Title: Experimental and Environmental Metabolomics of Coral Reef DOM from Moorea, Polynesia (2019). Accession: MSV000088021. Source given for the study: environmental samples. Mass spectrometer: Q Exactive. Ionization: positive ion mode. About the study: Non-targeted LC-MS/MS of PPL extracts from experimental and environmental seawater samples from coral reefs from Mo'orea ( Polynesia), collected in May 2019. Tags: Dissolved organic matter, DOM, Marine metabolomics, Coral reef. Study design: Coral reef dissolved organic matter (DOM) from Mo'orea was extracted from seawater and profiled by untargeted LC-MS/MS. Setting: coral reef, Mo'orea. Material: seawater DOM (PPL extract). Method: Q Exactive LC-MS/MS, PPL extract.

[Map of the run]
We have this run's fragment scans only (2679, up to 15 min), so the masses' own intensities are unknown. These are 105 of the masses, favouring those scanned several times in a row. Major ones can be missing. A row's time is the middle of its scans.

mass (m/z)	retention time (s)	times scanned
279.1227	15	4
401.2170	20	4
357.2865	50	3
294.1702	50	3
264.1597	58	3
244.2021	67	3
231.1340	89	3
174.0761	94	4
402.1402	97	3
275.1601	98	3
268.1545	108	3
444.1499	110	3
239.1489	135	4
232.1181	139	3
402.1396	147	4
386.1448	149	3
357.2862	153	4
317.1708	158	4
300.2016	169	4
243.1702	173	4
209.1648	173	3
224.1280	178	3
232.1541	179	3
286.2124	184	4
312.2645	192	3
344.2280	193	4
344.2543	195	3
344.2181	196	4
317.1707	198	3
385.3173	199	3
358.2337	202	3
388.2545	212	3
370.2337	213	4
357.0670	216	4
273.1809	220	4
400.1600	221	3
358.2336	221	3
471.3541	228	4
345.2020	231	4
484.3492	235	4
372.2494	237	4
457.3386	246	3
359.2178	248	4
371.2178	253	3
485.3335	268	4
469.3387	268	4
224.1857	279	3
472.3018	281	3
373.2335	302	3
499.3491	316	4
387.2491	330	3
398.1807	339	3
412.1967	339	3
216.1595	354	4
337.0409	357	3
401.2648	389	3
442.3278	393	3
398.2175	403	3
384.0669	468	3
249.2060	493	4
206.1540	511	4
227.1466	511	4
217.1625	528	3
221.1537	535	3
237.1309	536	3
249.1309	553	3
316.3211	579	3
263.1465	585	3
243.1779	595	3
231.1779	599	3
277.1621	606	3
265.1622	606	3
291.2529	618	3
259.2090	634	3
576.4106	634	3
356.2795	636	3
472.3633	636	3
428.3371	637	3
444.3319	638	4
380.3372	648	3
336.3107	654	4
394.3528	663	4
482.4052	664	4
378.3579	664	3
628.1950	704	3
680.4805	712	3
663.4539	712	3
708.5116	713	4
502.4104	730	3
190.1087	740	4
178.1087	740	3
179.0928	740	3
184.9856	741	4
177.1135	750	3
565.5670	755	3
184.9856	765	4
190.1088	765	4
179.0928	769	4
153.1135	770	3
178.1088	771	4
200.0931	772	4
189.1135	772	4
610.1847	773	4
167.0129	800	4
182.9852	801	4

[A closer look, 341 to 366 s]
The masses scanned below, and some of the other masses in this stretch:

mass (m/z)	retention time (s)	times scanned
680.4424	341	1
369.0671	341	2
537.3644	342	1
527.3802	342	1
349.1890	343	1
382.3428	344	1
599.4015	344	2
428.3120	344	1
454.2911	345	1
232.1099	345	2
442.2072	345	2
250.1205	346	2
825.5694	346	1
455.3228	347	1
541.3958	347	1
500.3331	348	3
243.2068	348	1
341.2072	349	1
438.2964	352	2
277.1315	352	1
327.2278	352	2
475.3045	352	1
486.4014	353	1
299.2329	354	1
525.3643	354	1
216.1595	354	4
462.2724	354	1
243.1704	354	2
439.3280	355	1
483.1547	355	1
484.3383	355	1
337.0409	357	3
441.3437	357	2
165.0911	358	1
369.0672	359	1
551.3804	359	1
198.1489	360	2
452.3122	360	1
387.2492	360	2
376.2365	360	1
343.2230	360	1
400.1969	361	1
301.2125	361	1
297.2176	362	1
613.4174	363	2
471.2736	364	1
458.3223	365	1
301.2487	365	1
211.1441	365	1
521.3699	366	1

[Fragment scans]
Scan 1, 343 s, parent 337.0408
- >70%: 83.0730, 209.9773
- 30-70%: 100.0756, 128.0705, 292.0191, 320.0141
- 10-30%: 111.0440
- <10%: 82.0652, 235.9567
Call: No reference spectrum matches. Candidate ion formulas, none certain: C8H15N2NaO9P+, score 0.57; C15H14ClN2O3S+, score 0.36. If right, neutral C8H15N2O9P, [M+Na]+. If C8H15N2NaO9P+: peaks explained: 320.0141 C8H12NNaO9P+, 292.0191 C7H12NNaO8P+, 235.9567 C3H4NNaO8P+, 209.9773 C2H6NNaO7P+, 128.0705 C6H10NO2+, 111.0440 C6H7O2+, 100.0756 C5H10NO+, 82.0652 C5H8N+. Mass differences fit NH3 to 320.0141, CH3NO to 292.0191.

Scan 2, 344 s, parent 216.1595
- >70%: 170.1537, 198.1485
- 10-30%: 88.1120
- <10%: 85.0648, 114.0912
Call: Ion C11H22NO3+, likely [M+H]+ of C11H21NO3; structure open. Likely class: Fatty Acyls.
Peak formulas, by exact mass: 85.0648 C5H9O+; 88.1120 C5H14N+; 114.0912 C6H12NO+; 170.1537 C10H20NO+ loss of CH2O2; 198.1485 C11H20NO2+ loss of H2O
Ranked candidates for C11H21NO3 [M+H]+: 6-oxo-6-(pentylamino)hexanoic acid, CCCCCNC(=O)CCCCC(=O)O 0.39; 6-(3-methylbutylamino)-6-oxohexanoic acid, CC(C)CCNC(=O)CCCCC(=O)O 0.19; 6-(2-methylbutylamino)-6-oxohexanoic acid, CCC(C)CNC(=O)CCCCC(=O)O 0.09; none of these 0.33

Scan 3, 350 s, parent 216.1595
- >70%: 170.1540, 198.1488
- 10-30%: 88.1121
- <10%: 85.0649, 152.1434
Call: Composition C11H22NO3+; not identified further. Likely class: Fatty Acyls.
Peak formulas, by exact mass: 85.0649 C5H9O+; 88.1121 C5H14N+; 170.1540 C10H20NO+ loss of CH2O2; 198.1488 C11H20NO2+ loss of H2O

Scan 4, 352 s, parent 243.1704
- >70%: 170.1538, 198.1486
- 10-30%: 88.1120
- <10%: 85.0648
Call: Ion C12H23N2O3+, likely [M+H]+ of C12H22N2O3; structure open.
Peak formulas, by exact mass: 85.0648 C5H9O+; 88.1120 C5H14N+; 170.1538 C10H20NO+ loss of C2H3NO2; 198.1486 C11H20NO2+ loss of CH3NO

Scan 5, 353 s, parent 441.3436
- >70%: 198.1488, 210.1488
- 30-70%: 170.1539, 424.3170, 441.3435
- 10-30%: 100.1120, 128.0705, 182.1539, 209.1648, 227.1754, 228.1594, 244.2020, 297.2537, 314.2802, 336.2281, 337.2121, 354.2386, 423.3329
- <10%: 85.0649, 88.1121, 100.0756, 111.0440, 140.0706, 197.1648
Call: Composition C23H45N4O4+; not identified further.
Peak formulas, by exact mass: 85.0649 C5H9O+; 88.1121 C5H14N+; 100.0756 C5H10NO+; 100.1120 C6H14N+; 111.0440 C6H7O2+; 128.0705 C6H10NO2+; 140.0706 C7H10NO2+; 170.1539 C10H20NO+; 182.1539 C11H20NO+; 197.1648 C11H21N2O+; 198.1488 C11H20NO2+; 209.1648 C12H21N2O+; 210.1488 C12H20NO2+; 227.1754 C12H23N2O2+; 228.1594 C12H22NO3+; 244.2020 C12H26N3O2+; 297.2537 C17H33N2O2+; 314.2802 C17H36N3O2+; 354.2386 C18H32N3O4+ loss of C5H13N; 423.3329 C23H43N4O3+ loss of H2O; 424.3170 C23H42N3O4+ loss of NH3; 441.3435 C23H45N4O4+ precursor

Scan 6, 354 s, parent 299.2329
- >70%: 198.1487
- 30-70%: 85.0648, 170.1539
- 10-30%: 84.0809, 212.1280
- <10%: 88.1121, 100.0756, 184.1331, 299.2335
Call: Ion C16H31N2O3+, likely [M+H]+ of C16H30N2O3; structure open.
Peak formulas, by exact mass: 84.0809 C5H10N+; 85.0648 C5H9O+; 88.1121 C5H14N+; 170.1539 C10H20NO+; 184.1331 C10H18NO2+; 198.1487 C11H20NO2+; 212.1280 C11H18NO3+ loss of C5H13N; 299.2335 C16H31N2O3+ precursor

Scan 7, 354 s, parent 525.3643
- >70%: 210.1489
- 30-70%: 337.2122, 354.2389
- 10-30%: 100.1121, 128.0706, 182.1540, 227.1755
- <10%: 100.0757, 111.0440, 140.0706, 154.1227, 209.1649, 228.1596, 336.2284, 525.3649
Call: Ion C27H49N4O6+, likely [M+H]+ of C27H48N4O6; structure open.
Peak formulas, by exact mass: 100.0757 C5H10NO+; 100.1121 C6H14N+; 111.0440 C6H7O2+; 128.0706 C6H10NO2+; 140.0706 C7H10NO2+; 154.1227 C9H16NO+; 182.1540 C11H20NO+; 209.1649 C12H21N2O+; 210.1489 C12H20NO2+; 227.1755 C12H23N2O2+; 228.1596 C12H22NO3+; 336.2284 C18H30N3O3+; 337.2122 C18H29N2O4+; 354.2389 C18H32N3O4+; 525.3649 C27H49N4O6+ precursor

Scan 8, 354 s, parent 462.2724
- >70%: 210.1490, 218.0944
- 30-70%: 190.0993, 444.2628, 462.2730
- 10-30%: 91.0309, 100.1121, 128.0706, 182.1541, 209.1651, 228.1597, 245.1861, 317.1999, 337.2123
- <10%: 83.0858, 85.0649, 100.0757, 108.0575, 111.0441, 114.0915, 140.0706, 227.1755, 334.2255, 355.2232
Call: Ion formula probably C23H41KN3O4+. Another ion of the same compound would help confirm this.
Peak formulas, by exact mass: 100.1121 C6H14N+; 111.0441 C6H7O2+; 128.0706 C6H10NO2+; 140.0706 C7H10NO2+; 182.1541 C11H20NO+; 190.0993 C10H17KN+; 209.1651 C12H21N2O+; 210.1490 C12H20NO2+; 218.0944 C11H17KNO+; 227.1755 C12H23N2O2+; 228.1597 C12H22NO3+; 245.1861 C12H25N2O3+; 317.1999 C17H30KN2O+; 334.2255 C17H33KN3O+; 337.2123 C18H29N2O4+; 444.2628 C23H39KN3O3+ loss of H2O; 462.2730 C23H41KN3O4+ precursor

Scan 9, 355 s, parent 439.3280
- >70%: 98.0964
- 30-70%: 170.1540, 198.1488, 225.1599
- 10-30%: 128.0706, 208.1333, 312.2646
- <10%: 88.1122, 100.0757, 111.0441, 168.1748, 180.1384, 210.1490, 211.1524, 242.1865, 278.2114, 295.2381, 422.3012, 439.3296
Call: Composition C23H43N4O4+; not identified further.
Peak formulas, by exact mass: 88.1122 C5H14N+; 98.0964 C6H12N+; 128.0706 C6H10NO2+; 168.1748 C11H22N+; 170.1540 C10H20NO+; 198.1488 C11H20NO2+; 208.1333 C12H18NO2+; 210.1490 C12H20NO2+; 225.1599 C12H21N2O2+; 242.1865 C12H24N3O2+; 295.2381 C17H31N2O2+; 312.2646 C17H34N3O2+; 422.3012 C23H40N3O4+ loss of NH3; 439.3296 C23H43N4O4+ precursor

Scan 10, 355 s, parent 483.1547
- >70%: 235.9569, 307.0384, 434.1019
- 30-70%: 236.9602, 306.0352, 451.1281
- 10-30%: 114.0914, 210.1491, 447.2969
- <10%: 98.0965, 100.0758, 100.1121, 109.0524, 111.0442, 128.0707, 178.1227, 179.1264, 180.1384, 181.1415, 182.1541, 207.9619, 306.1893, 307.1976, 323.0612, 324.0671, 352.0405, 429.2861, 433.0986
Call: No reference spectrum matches. No confident formula. Mass differences fit CH4O to 451.1281. Fragments with one fitting formula: 128.0707 C6H10NO2+, 114.0914 C6H12NO+, 111.0442 C6H7O2+, 100.1121 C6H14N+, 100.0758 C5H10NO+, 98.0965 C6H12N+.

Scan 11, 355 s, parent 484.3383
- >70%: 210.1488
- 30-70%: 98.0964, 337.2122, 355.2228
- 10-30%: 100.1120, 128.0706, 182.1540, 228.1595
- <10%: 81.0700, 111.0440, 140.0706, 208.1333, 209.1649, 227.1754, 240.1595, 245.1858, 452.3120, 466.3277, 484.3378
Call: Ion formula probably C25H46N3O6+.
Peak formulas, by exact mass: 81.0700 C6H9+; 98.0964 C6H12N+; 100.1120 C6H14N+; 111.0440 C6H7O2+; 128.0706 C6H10NO2+; 140.0706 C7H10NO2+; 182.1540 C11H20NO+; 208.1333 C12H18NO2+; 209.1649 C12H21N2O+; 210.1488 C12H20NO2+; 227.1754 C12H23N2O2+; 228.1595 C12H22NO3+; 240.1595 C13H22NO3+; 337.2122 C18H29N2O4+; 355.2228 C18H31N2O5+; 452.3120 C24H42N3O5+ loss of CH4O; 484.3378 C25H46N3O6+ precursor

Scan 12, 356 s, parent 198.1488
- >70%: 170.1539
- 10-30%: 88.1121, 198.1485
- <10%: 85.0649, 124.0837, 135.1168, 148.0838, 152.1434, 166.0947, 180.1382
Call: Composition C11H20NO2+; not identified further. May be an in-source fragment.
Peak formulas, by exact mass: 85.0649 C5H9O+; 88.1121 C5H14N+; 135.1168 C10H15+ loss of CH5NO2; 152.1434 C10H18N+ loss of CH2O2; 170.1539 C10H20NO+ loss of CO; 180.1382 C11H18NO+ loss of H2O; 198.1485 C11H20NO2+ precursor

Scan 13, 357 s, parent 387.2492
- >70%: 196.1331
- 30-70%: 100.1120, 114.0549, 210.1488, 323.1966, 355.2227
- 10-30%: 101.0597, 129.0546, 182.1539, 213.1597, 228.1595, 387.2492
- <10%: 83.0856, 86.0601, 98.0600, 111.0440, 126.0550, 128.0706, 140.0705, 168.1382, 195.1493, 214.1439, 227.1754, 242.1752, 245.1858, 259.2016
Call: Ion C19H35N2O6+, likely [M+H]+ of C19H34N2O6; structure open.
Peak formulas, by exact mass: 83.0856 C6H11+; 86.0601 C4H8NO+; 100.1120 C6H14N+; 101.0597 C5H9O2+; 111.0440 C6H7O2+; 114.0549 C5H8NO2+; 126.0550 C6H8NO2+; 128.0706 C6H10NO2+; 129.0546 C6H9O3+; 168.1382 C10H18NO+; 182.1539 C11H20NO+; 196.1331 C11H18NO2+; 210.1488 C12H20NO2+; 213.1597 C11H21N2O2+; 227.1754 C12H23N2O2+; 228.1595 C12H22NO3+; 242.1752 C13H24NO3+; 245.1858 C12H25N2O3+; 259.2016 C13H27N2O3+; 323.1966 C17H27N2O4+; 355.2227 C18H31N2O5+ loss of CH4O; 387.2492 C19H35N2O6+ precursor

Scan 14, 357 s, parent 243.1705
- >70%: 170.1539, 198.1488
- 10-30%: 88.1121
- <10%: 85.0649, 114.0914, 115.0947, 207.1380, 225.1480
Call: Ion C12H23N2O3+, likely [M+H]+ of C12H22N2O3; structure open.
Peak formulas, by exact mass: 85.0649 C5H9O+; 88.1121 C5H14N+; 114.0914 C6H12NO+; 170.1539 C10H20NO+ loss of C2H3NO2; 198.1488 C11H20NO2+ loss of CH3NO

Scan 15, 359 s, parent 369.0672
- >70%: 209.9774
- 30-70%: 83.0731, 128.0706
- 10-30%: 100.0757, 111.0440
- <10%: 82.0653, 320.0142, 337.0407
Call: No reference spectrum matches. Candidate ion formulas, none certain: C16H18ClN2O4S+, score 0.49. Fragments with one fitting formula: 128.0706 C6H10NO2+, 111.0440 C6H7O2+, 100.0757 C5H10NO+.

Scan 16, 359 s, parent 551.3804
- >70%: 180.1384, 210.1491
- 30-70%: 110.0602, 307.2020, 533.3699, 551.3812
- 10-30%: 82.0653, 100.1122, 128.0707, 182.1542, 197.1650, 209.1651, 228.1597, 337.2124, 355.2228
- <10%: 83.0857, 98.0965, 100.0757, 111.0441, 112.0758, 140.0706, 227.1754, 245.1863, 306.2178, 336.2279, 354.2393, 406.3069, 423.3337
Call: Ion C29H51N4O6+, likely [M+H]+ of C29H50N4O6; structure open.
Peak formulas, by exact mass: 82.0653 C5H8N+; 83.0857 C6H11+; 98.0965 C6H12N+; 100.1122 C6H14N+; 110.0602 C6H8NO+; 111.0441 C6H7O2+; 112.0758 C6H10NO+; 128.0707 C6H10NO2+; 140.0706 C7H10NO2+; 180.1384 C11H18NO+; 182.1542 C11H20NO+; 197.1650 C11H21N2O+; 209.1651 C12H21N2O+; 210.1491 C12H20NO2+; 227.1754 C12H23N2O2+; 228.1597 C12H22NO3+; 245.1863 C12H25N2O3+; 306.2178 C17H28N3O2+; 307.2020 C17H27N2O3+; 336.2279 C18H30N3O3+; 337.2124 C18H29N2O4+; 354.2393 C18H32N3O4+; 355.2228 C18H31N2O5+; 406.3069 C23H40N3O3+; 533.3699 C29H49N4O5+ loss of H2O; 551.3812 C29H51N4O6+ precursor

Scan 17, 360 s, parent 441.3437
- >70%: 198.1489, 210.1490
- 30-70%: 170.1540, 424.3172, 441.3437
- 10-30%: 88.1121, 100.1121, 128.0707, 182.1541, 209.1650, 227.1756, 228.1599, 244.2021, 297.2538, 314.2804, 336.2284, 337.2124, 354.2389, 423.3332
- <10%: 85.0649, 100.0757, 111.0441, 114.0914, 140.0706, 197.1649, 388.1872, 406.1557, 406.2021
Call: Ion C23H45N4O4+, likely [M+H]+ of C23H44N4O4; structure open.
Peak formulas, by exact mass: 85.0649 C5H9O+; 88.1121 C5H14N+; 100.0757 C5H10NO+; 100.1121 C6H14N+; 111.0441 C6H7O2+; 114.0914 C6H12NO+; 128.0707 C6H10NO2+; 140.0706 C7H10NO2+; 170.1540 C10H20NO+; 182.1541 C11H20NO+; 197.1649 C11H21N2O+; 198.1489 C11H20NO2+; 209.1650 C12H21N2O+; 210.1490 C12H20NO2+; 227.1756 C12H23N2O2+; 228.1599 C12H22NO3+; 244.2021 C12H26N3O2+; 297.2538 C17H33N2O2+; 314.2804 C17H36N3O2+; 354.2389 C18H32N3O4+ loss of C5H13N; 423.3332 C23H43N4O3+ loss of H2O; 424.3172 C23H42N3O4+ loss of NH3; 441.3437 C23H45N4O4+ precursor

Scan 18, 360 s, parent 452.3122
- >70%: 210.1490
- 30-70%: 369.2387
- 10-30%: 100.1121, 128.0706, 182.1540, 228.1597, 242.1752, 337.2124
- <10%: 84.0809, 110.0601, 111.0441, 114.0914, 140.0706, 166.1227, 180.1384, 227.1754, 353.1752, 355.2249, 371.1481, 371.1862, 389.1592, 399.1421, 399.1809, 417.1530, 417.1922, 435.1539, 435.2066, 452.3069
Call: Ion formula probably C24H42N3O5+.
Peak formulas, by exact mass: 84.0809 C5H10N+; 100.1121 C6H14N+; 111.0441 C6H7O2+; 128.0706 C6H10NO2+; 140.0706 C7H10NO2+; 182.1540 C11H20NO+; 210.1490 C12H20NO2+; 227.1754 C12H23N2O2+; 228.1597 C12H22NO3+; 242.1752 C13H24NO3+; 337.2124 C18H29N2O4+; 369.2387 C19H33N2O5+ loss of C5H9N; 452.3069 C24H42N3O5+ precursor

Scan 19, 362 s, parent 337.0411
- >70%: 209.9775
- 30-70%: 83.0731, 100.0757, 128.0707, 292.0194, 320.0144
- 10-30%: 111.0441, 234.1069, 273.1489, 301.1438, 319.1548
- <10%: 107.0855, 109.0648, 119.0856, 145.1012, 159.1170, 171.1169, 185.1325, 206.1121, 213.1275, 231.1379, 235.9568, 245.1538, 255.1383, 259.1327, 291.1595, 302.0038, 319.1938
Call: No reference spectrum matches. Candidate ion formulas, none certain: C15H14ClN2O3S+, score 0.64; C8H15N2NaO9P+, score 0.12. If right, neutral C15H13ClN2O3S, [M+H]+. If C15H14ClN2O3S+: peaks explained: 320.0144 C15H11ClNO3S+, 302.0038 C15H9ClNO2S+, 292.0194 C14H11ClNO2S+, 209.9775 C9H5ClNOS+, 145.1012 C11H13+, 128.0707 C6H10NO2+, 119.0856 C9H11+, 111.0441 C6H7O2+, 109.0648 C7H9O+, 107.0855 C8H11+, 100.0757 C5H10NO+. Mass differences fit NH3 to 320.0144, CH3NO to 292.0194.

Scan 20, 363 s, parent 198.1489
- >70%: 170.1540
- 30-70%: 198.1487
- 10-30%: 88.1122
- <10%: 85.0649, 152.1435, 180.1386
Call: Composition C11H20NO2+; not identified further. May be an in-source fragment.
Peak formulas, by exact mass: 85.0649 C5H9O+; 88.1122 C5H14N+; 152.1435 C10H18N+ loss of CH2O2; 170.1540 C10H20NO+ loss of CO; 180.1386 C11H18NO+ loss of H2O; 198.1487 C11H20NO2+ precursor

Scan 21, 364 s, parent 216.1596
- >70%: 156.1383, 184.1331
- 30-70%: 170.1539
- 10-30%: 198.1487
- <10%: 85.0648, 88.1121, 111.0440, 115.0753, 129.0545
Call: Ion C11H22NO3+, likely [M+H]+ of C11H21NO3; structure open. Likely class: Fatty Acyls.
Peak formulas, by exact mass: 85.0648 C5H9O+; 88.1121 C5H14N+; 111.0440 C6H7O2+; 115.0753 C6H11O2+; 129.0545 C6H9O3+ loss of C5H13N; 156.1383 C9H18NO+ loss of C2H4O2; 170.1539 C10H20NO+ loss of CH2O2; 184.1331 C10H18NO2+ loss of CH4O; 198.1487 C11H20NO2+ loss of H2O

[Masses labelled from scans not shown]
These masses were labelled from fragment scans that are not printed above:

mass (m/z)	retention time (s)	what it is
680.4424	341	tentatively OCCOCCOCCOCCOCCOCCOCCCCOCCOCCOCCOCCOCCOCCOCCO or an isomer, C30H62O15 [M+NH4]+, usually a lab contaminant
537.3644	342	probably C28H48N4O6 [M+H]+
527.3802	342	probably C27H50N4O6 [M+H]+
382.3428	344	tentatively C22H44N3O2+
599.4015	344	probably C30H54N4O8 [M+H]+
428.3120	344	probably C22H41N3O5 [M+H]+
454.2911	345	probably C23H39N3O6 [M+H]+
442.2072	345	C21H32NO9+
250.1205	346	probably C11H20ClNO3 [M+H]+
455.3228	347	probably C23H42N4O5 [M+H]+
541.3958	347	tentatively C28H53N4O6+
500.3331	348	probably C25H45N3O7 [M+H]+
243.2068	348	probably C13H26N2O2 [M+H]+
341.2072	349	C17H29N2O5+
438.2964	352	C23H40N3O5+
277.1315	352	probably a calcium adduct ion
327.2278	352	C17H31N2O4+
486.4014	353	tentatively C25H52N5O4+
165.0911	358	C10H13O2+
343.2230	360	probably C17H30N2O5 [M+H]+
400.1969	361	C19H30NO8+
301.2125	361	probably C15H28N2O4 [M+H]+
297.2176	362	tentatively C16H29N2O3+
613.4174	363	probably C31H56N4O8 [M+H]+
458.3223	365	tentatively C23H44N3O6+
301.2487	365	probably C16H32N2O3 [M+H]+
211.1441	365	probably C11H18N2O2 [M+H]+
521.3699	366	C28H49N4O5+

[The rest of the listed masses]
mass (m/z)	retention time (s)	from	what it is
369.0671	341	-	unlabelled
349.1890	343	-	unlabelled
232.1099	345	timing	probably [M+H-H2O]+ of the molecule that gives 250.1205 (C11H20ClNO3)
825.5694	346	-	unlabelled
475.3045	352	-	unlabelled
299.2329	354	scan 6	probably C16H30N2O3 [M+H]+
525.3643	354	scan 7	probably C27H48N4O6 [M+H]+
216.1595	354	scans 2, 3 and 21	probably C11H21NO3 [M+H]+
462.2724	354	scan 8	tentatively C23H41KN3O4+
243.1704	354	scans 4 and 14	probably C12H22N2O3 [M+H]+
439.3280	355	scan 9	C23H43N4O4+
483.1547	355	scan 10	unlabelled
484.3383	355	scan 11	tentatively C25H46N3O6+
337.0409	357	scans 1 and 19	unlabelled
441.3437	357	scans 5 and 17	probably C23H44N4O4 [M+H]+
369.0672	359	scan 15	unlabelled
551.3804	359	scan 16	probably C29H50N4O6 [M+H]+
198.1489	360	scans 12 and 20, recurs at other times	C11H20NO2+ (perhaps background, or a peak's tail)
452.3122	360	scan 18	tentatively C24H42N3O5+
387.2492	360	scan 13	probably C19H34N2O6 [M+H]+
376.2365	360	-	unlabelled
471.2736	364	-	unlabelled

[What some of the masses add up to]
- At 346 s, 2 masses probably come from one molecule, C11H20ClNO3: 250.1205 [M+H]+ and 232.1099 [M+H-H2O]+.